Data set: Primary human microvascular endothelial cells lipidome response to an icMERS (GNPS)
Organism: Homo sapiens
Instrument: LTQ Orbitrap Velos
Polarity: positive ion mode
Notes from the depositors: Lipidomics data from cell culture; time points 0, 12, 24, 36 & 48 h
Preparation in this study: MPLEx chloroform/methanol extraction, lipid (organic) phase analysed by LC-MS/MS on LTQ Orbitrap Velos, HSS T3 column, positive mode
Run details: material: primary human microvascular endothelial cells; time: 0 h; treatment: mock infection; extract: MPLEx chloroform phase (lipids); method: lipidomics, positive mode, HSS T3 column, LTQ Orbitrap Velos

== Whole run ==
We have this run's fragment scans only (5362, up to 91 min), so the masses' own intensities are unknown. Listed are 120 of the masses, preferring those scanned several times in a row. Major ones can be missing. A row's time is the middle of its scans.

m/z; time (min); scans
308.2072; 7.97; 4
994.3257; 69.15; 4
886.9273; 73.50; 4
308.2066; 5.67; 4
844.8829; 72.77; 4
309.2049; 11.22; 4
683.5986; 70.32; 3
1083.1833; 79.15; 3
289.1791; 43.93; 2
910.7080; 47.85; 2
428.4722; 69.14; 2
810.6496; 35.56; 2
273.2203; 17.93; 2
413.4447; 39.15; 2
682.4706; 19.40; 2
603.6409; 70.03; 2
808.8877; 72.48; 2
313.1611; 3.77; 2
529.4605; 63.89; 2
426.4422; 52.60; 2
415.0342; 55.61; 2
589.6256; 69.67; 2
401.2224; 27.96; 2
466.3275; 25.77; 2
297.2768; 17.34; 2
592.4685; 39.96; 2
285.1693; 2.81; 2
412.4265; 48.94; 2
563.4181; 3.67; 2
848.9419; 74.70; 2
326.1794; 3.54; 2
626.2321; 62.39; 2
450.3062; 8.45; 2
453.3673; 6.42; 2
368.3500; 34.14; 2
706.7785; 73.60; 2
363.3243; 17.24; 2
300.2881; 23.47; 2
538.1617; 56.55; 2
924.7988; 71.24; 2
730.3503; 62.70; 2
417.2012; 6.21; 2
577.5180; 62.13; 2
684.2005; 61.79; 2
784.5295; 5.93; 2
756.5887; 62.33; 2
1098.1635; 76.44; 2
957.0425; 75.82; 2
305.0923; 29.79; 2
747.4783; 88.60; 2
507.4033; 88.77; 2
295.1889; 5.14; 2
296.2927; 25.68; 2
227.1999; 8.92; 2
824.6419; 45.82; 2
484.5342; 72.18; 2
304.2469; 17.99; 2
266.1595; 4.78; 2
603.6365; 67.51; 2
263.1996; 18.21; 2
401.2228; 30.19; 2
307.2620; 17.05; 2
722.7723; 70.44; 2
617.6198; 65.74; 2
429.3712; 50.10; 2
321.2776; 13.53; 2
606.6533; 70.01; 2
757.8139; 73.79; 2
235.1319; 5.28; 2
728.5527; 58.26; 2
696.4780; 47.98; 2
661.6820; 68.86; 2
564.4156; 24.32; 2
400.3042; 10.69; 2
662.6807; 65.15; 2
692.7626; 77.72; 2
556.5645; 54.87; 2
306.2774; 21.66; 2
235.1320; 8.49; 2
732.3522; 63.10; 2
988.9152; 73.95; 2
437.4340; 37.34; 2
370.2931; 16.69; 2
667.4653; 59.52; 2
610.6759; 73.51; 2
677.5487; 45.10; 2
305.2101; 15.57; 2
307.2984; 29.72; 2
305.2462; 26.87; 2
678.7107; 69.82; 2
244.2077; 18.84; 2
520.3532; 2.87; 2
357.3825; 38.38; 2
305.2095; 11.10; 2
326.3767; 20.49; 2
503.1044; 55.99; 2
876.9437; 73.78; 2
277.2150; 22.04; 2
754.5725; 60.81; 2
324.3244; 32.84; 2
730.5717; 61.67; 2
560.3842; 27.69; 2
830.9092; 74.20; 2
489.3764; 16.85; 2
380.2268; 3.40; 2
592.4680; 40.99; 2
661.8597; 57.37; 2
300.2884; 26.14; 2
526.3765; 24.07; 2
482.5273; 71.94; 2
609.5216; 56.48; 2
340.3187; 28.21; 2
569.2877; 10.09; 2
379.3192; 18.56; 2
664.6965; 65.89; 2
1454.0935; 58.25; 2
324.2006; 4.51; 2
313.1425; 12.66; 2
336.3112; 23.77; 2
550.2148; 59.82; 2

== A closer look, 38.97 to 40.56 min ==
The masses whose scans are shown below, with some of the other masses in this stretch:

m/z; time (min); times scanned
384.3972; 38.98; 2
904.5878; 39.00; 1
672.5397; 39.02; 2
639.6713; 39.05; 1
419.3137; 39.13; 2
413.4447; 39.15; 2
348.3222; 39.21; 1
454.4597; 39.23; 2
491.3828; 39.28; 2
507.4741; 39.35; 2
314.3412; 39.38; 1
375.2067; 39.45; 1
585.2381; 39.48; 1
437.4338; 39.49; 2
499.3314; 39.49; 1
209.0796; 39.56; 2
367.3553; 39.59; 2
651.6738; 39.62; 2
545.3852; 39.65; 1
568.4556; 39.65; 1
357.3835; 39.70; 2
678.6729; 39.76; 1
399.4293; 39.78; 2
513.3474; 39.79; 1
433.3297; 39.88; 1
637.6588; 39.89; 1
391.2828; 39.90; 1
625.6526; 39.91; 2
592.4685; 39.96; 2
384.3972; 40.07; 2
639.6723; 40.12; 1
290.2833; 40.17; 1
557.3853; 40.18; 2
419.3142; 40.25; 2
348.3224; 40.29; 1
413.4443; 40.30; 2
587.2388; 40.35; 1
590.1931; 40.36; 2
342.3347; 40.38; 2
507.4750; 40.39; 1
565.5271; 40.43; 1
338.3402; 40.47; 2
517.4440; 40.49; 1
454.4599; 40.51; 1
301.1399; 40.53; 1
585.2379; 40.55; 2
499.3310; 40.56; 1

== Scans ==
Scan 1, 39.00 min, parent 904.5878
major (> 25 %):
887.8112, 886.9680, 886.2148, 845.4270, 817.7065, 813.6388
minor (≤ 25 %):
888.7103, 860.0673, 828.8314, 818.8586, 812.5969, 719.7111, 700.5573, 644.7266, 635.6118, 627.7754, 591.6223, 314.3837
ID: Best ion formula, uncertain: C47H87NO13P+. Some main peaks are unassigned, so the spectrum may be mixed.

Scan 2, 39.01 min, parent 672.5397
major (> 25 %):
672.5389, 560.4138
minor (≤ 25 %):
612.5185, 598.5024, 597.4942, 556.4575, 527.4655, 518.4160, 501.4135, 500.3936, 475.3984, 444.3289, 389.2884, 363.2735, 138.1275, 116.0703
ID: Best ion formula, uncertain: C38H74NO8+. A better scan would help confirm this. Estimated probability 0.74.
Fragment ions:
116.0703 C5H10NO2+
138.1275 C9H16N+
363.2735 C19H39O6+
389.2884 C21H41O6+
444.3289 C24H46NO6+
475.3984 C27H55O6+ (loss of C11H19NO2)
500.3936 C28H54NO6+ (loss of C10H20O2)
501.4135 C29H57O6+ (loss of C9H17NO2)
527.4655 C32H63O5+ (loss of C6H11NO3)
556.4575 C32H62NO6+ (loss of C6H12O2)
560.4138 C30H58NO8+ (loss of C8H16)
598.5024 C35H68NO6+ (loss of C3H6O2)
612.5185 C36H70NO6+ (loss of C2H4O2)
672.5389 C38H74NO8+ precursor

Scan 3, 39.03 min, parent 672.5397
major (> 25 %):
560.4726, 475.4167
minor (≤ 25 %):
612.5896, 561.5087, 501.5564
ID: Best ion formula, uncertain: C38H74NO8+. A better scan would help confirm this.

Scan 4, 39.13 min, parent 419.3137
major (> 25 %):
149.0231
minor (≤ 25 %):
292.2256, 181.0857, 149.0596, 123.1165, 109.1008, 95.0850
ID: [M+H]+ of C26H42O4; a weak lead is Diisononyl phthalate, CC(C)CCCCCCOC(=O)c1ccccc1C(=O)OCCCCCCC(C)C or something close to it. Estimated probability 0.57. Class: Benzene and substituted derivatives.
Fragment ions:
95.0850 C7H11+
109.1008 C8H13+
123.1165 C9H15+
149.0231 C8H5O3+
149.0596 C9H9O2+
181.0857 C10H13O3+

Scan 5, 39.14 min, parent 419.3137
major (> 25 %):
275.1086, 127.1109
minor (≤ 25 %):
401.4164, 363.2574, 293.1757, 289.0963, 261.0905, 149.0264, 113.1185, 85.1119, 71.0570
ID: Composition C26H43O4+; not identified further. A better scan would help confirm this. Some main peaks are unassigned, so the spectrum may be mixed.

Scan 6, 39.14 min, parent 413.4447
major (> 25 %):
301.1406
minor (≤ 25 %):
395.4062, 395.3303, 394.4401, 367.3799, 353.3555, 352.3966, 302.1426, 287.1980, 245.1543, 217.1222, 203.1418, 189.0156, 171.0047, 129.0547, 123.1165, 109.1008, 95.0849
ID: Small ions: 129.0547 C6H9O3+, 123.1165 C9H15+, 109.1008 C8H13+, 95.0849 C7H11+.

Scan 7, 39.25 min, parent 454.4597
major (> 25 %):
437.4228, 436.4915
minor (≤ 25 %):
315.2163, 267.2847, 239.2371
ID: Best ion formula, uncertain: C29H60NO2+.

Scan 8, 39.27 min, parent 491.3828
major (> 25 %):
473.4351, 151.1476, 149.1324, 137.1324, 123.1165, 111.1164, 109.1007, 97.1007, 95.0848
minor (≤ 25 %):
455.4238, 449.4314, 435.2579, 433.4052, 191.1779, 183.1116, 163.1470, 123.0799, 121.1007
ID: Small ions: 163.1470 C12H19+, 151.1476 C11H19+, 149.1324 C11H17+, 137.1324 C10H17+, 123.1165 C9H15+, 121.1007 C9H13+, 111.1164 C8H15+, 109.1007 C8H13+, 97.1007 C7H13+, 95.0848 C7H11+.

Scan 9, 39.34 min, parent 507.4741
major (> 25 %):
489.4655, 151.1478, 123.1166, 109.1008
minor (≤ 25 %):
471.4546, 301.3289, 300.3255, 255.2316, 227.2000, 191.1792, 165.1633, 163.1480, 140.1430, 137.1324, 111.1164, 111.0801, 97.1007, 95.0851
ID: Formula C33H62O3 ([M+H]+), rings plus double bonds: 3. No structure assigned.
Fragment ions:
95.0851 C7H11+
97.1007 C7H13+
109.1008 C8H13+
111.0801 C7H11O+
111.1164 C8H15+
123.1166 C9H15+
137.1324 C10H17+
151.1478 C11H19+
163.1480 C12H19+
165.1633 C12H21+
191.1792 C14H23+
227.2000 C14H27O2+
255.2316 C16H31O2+
471.4546 C33H59O+ (loss of 2 H2O)
489.4655 C33H61O2+ (loss of H2O)

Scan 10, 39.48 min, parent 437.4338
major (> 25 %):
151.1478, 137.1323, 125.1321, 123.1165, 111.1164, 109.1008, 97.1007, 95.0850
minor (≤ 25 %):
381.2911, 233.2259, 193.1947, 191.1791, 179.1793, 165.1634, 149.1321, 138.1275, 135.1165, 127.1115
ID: Likely formula C29H56O2 ([M+H]+, ion C29H57O2+). Estimated probability 0.86.
Fragment ions:
95.0850 C7H11+
97.1007 C7H13+
109.1008 C8H13+
111.1164 C8H15+
123.1165 C9H15+
125.1321 C9H17+
127.1115 C8H15O+
135.1165 C10H15+
137.1323 C10H17+
149.1321 C11H17+
151.1478 C11H19+
165.1634 C12H21+
179.1793 C13H23+
191.1791 C14H23+
193.1947 C14H25+
233.2259 C17H29+

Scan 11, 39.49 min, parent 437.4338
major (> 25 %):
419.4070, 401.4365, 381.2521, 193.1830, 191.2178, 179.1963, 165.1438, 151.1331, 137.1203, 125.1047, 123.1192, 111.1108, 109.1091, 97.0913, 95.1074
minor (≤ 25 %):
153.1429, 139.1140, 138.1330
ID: Composition C29H57O2+; not identified further. A better scan would help confirm this. Some main peaks are unassigned, so the spectrum may be mixed.

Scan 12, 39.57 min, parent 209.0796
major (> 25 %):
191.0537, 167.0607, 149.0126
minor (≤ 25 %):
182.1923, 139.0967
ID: Best ion formula, uncertain: C11H13O4+. A better scan would help confirm this. Some main peaks are unassigned, so the spectrum may be mixed.

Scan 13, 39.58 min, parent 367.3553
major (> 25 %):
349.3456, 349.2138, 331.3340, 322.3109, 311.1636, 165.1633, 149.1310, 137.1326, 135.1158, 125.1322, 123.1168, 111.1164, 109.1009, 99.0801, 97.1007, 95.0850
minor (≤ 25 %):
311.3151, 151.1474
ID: Best ion formula, uncertain: C24H47O2+. A better scan would help confirm this. Estimated probability 0.79.
Fragment ions:
95.0850 C7H11+
97.1007 C7H13+
99.0801 C6H11O+
109.1009 C8H13+
111.1164 C8H15+
123.1168 C9H15+
125.1322 C9H17+
135.1158 C10H15+
137.1326 C10H17+
151.1474 C11H19+
165.1633 C12H21+
331.3340 C24H43+ (loss of 2 H2O)
349.3456 C24H45O+ (loss of H2O)

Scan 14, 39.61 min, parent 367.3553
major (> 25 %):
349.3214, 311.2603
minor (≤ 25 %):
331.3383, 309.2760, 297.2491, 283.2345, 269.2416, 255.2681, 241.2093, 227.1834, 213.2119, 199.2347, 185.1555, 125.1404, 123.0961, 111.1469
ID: Best ion formula, uncertain: C24H47O2+. A better scan would help confirm this. Some main peaks are unassigned, so the spectrum may be mixed.

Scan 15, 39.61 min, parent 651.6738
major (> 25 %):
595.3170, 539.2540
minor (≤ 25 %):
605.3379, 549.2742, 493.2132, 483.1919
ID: Composition C42H87N2O2+; not identified further. A better scan would help confirm this. Some main peaks are unassigned, so the spectrum may be mixed.

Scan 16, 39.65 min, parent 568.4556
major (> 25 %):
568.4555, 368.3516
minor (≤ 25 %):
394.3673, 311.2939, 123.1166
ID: Likely formula C33H61NO6 ([M+H]+, ion C33H62NO6+). Estimated probability 0.83.
Fragment ions:
123.1166 C9H15+
311.2939 C20H39O2+
368.3516 C23H46NO2+
394.3673 C25H48NO2+ (loss of C8H14O4)
568.4555 C33H62NO6+ precursor
Structure candidates for C33H61NO6 [M+H]+, most likely first:
0.21 CCCCCCCCCCCCCCCCCC(=O)OCCN1C(C)(C)CC(OC(=O)CCC(=O)O)CC1(C)C (in silico)
0.79 not listed

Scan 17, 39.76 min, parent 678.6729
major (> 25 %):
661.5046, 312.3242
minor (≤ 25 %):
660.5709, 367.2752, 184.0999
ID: Likely the lipid Cer 44:1;O2 (C44H87NO3, [M+H]+). Estimated probability 0.79.
Fragment ions:
312.3242 C20H42NO+

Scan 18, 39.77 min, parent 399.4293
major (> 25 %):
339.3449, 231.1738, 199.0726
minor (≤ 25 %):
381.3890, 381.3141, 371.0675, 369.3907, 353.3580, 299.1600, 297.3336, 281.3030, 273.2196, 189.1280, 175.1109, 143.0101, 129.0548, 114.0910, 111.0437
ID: Small ions: 129.0548 C6H9O3+.

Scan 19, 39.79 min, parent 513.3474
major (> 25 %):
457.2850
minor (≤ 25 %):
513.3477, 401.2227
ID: Best ion formula, uncertain: C32H50O3P+. Estimated probability 0.72.
Fragment ions:
401.2227 C24H34O3P+ (loss of C8H16)
457.2850 C28H42O3P+ (loss of C4H8)
513.3477 C32H50O3P+ precursor
Structure candidates for C32H49O3P [M+H]+, most likely first:
0.12 CC(C)COp1oc2c(C(C)(C)C)cc(C(C)(C)C)cc2c2cc(C(C)(C)C)cc(C(C)(C)C)c2o1
0.08 CCCCOp1oc2c(C(C)(C)C)cc(C(C)(C)C)cc2c2cc(C(C)(C)C)cc(C(C)(C)C)c2o1 (in silico)
0.04 CC(C)COp1oc2c(CC(C)C)cc(CC(C)C)cc2c2cc(CC(C)C)cc(CC(C)C)c2o1
0.76 not listed

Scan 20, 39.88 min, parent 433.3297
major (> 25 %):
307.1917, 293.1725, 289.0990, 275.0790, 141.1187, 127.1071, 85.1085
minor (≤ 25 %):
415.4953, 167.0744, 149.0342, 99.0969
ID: Best ion formula, uncertain: C27H45O4+. A better scan would help confirm this. Some main peaks are unassigned, so the spectrum may be mixed.

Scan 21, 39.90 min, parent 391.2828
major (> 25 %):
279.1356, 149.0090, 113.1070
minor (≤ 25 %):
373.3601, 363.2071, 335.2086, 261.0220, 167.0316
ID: Best ion formula, uncertain: C24H39O4+. A better scan would help confirm this. Some main peaks are unassigned, so the spectrum may be mixed.

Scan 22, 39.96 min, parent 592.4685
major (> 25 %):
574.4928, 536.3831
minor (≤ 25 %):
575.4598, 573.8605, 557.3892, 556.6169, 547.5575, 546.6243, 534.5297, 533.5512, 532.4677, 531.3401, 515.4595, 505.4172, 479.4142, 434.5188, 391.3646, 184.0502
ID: Composition C32H67NO6P+; not identified further. A better scan would help confirm this.

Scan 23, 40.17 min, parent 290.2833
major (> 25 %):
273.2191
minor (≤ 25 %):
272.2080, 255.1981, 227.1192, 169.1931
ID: Best ion formula, uncertain: C20H36N+. Some main peaks are unassigned, so the spectrum may be mixed.

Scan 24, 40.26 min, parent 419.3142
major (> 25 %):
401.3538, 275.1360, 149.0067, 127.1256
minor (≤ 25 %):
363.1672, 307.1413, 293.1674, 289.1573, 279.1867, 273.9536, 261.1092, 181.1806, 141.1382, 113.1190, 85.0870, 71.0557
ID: Composition C26H43O4+; not identified further. A better scan would help confirm this. Some main peaks are unassigned, so the spectrum may be mixed.

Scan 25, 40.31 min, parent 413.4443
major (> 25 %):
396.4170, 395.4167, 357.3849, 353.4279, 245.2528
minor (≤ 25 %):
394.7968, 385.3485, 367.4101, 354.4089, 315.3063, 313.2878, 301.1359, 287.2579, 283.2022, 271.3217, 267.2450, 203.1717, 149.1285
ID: Neutral losses: NH3 to 396.4170.

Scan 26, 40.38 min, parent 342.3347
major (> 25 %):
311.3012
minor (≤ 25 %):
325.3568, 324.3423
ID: Composition C21H44NO2+; not identified further. A better scan would help confirm this. Some main peaks are unassigned, so the spectrum may be mixed.

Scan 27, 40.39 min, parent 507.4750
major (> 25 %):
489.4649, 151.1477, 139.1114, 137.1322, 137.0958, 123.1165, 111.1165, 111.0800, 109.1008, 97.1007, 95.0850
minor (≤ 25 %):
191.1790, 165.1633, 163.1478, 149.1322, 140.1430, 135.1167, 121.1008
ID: Composition C33H63O3+; not identified further. Estimated probability 0.98.
Fragment ions:
95.0850 C7H11+
97.1007 C7H13+
109.1008 C8H13+
111.0800 C7H11O+
111.1165 C8H15+
121.1008 C9H13+
123.1165 C9H15+
135.1167 C10H15+
137.0958 C9H13O+
137.1322 C10H17+
139.1114 C9H15O+
149.1322 C11H17+
151.1477 C11H19+
163.1478 C12H19+
165.1633 C12H21+
191.1790 C14H23+
489.4649 C33H61O2+ (loss of H2O)

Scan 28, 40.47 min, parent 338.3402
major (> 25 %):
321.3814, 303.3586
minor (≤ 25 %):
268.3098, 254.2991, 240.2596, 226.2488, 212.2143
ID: Composition C22H44NO+; not identified further. A better scan would help confirm this. Some main peaks are unassigned, so the spectrum may be mixed.

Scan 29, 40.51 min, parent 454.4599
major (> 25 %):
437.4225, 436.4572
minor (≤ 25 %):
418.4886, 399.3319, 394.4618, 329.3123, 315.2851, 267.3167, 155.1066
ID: Best ion formula, uncertain: C29H60NO2+.

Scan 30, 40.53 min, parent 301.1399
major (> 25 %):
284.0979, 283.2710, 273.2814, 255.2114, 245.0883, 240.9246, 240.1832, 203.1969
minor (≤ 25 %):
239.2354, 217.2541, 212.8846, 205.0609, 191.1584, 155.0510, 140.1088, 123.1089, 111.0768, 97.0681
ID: Best ion formula, uncertain: C16H22NaO4+. A better scan would help confirm this. Some main peaks are unassigned, so the spectrum may be mixed.

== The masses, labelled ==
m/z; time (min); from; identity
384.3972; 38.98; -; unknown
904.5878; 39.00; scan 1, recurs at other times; tentatively C47H87NO13P+ (the spectrum may be mixed) (perhaps background, or a peak's tail)
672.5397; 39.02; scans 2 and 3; tentatively C38H74NO8+
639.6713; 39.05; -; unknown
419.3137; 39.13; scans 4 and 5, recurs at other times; tentatively Diisononyl phthalate or an isomer, C26H42O4 [M+H]+, usually a lab contaminant (perhaps background, or a peak's tail)
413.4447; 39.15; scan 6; unknown
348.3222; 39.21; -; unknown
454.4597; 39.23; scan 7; tentatively C29H60NO2+
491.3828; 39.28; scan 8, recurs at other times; unknown (perhaps background, or a peak's tail)
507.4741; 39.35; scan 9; probably C33H62O3 [M+H]+
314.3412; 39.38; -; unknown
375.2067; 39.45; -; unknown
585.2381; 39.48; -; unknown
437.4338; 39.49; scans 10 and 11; probably C29H56O2 [M+H]+
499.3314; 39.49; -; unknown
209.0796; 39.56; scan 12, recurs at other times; tentatively C11H13O4+ (the spectrum may be mixed) (perhaps background, or a peak's tail)
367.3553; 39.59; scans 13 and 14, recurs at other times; tentatively C24H47O2+ (perhaps background, or a peak's tail)
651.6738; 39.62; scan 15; probably C42H87N2O2+ (the spectrum may be mixed)
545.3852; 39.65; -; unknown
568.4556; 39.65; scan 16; probably C33H61NO6 [M+H]+
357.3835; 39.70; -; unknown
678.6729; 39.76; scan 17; likely Cer 44:1;O2, C44H87NO3 [M+H]+
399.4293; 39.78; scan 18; unknown
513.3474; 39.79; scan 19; tentatively C32H50O3P+
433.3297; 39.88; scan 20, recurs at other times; tentatively C27H45O4+ (the spectrum may be mixed) (perhaps background, or a peak's tail)
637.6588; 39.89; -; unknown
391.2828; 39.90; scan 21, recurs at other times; tentatively C24H39O4+ (the spectrum may be mixed) (perhaps background, or a peak's tail)
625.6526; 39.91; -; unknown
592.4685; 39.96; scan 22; probably C32H67NO6P+
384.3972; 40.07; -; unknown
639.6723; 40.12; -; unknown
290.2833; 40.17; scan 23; tentatively C20H36N+ (the spectrum may be mixed)
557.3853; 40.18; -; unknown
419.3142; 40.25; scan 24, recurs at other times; probably C26H43O4+ (the spectrum may be mixed) (perhaps background, or a peak's tail)
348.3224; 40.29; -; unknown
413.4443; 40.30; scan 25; unknown
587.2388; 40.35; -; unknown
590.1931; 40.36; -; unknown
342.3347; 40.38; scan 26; probably C21H44NO2+ (the spectrum may be mixed)
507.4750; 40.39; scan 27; C33H63O3+
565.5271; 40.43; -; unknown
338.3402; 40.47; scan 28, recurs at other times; probably C22H44NO+ (the spectrum may be mixed) (perhaps background, or a peak's tail)
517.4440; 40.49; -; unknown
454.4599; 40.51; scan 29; tentatively C29H60NO2+
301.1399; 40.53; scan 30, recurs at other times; tentatively C16H22NaO4+ (the spectrum may be mixed) (perhaps background, or a peak's tail)
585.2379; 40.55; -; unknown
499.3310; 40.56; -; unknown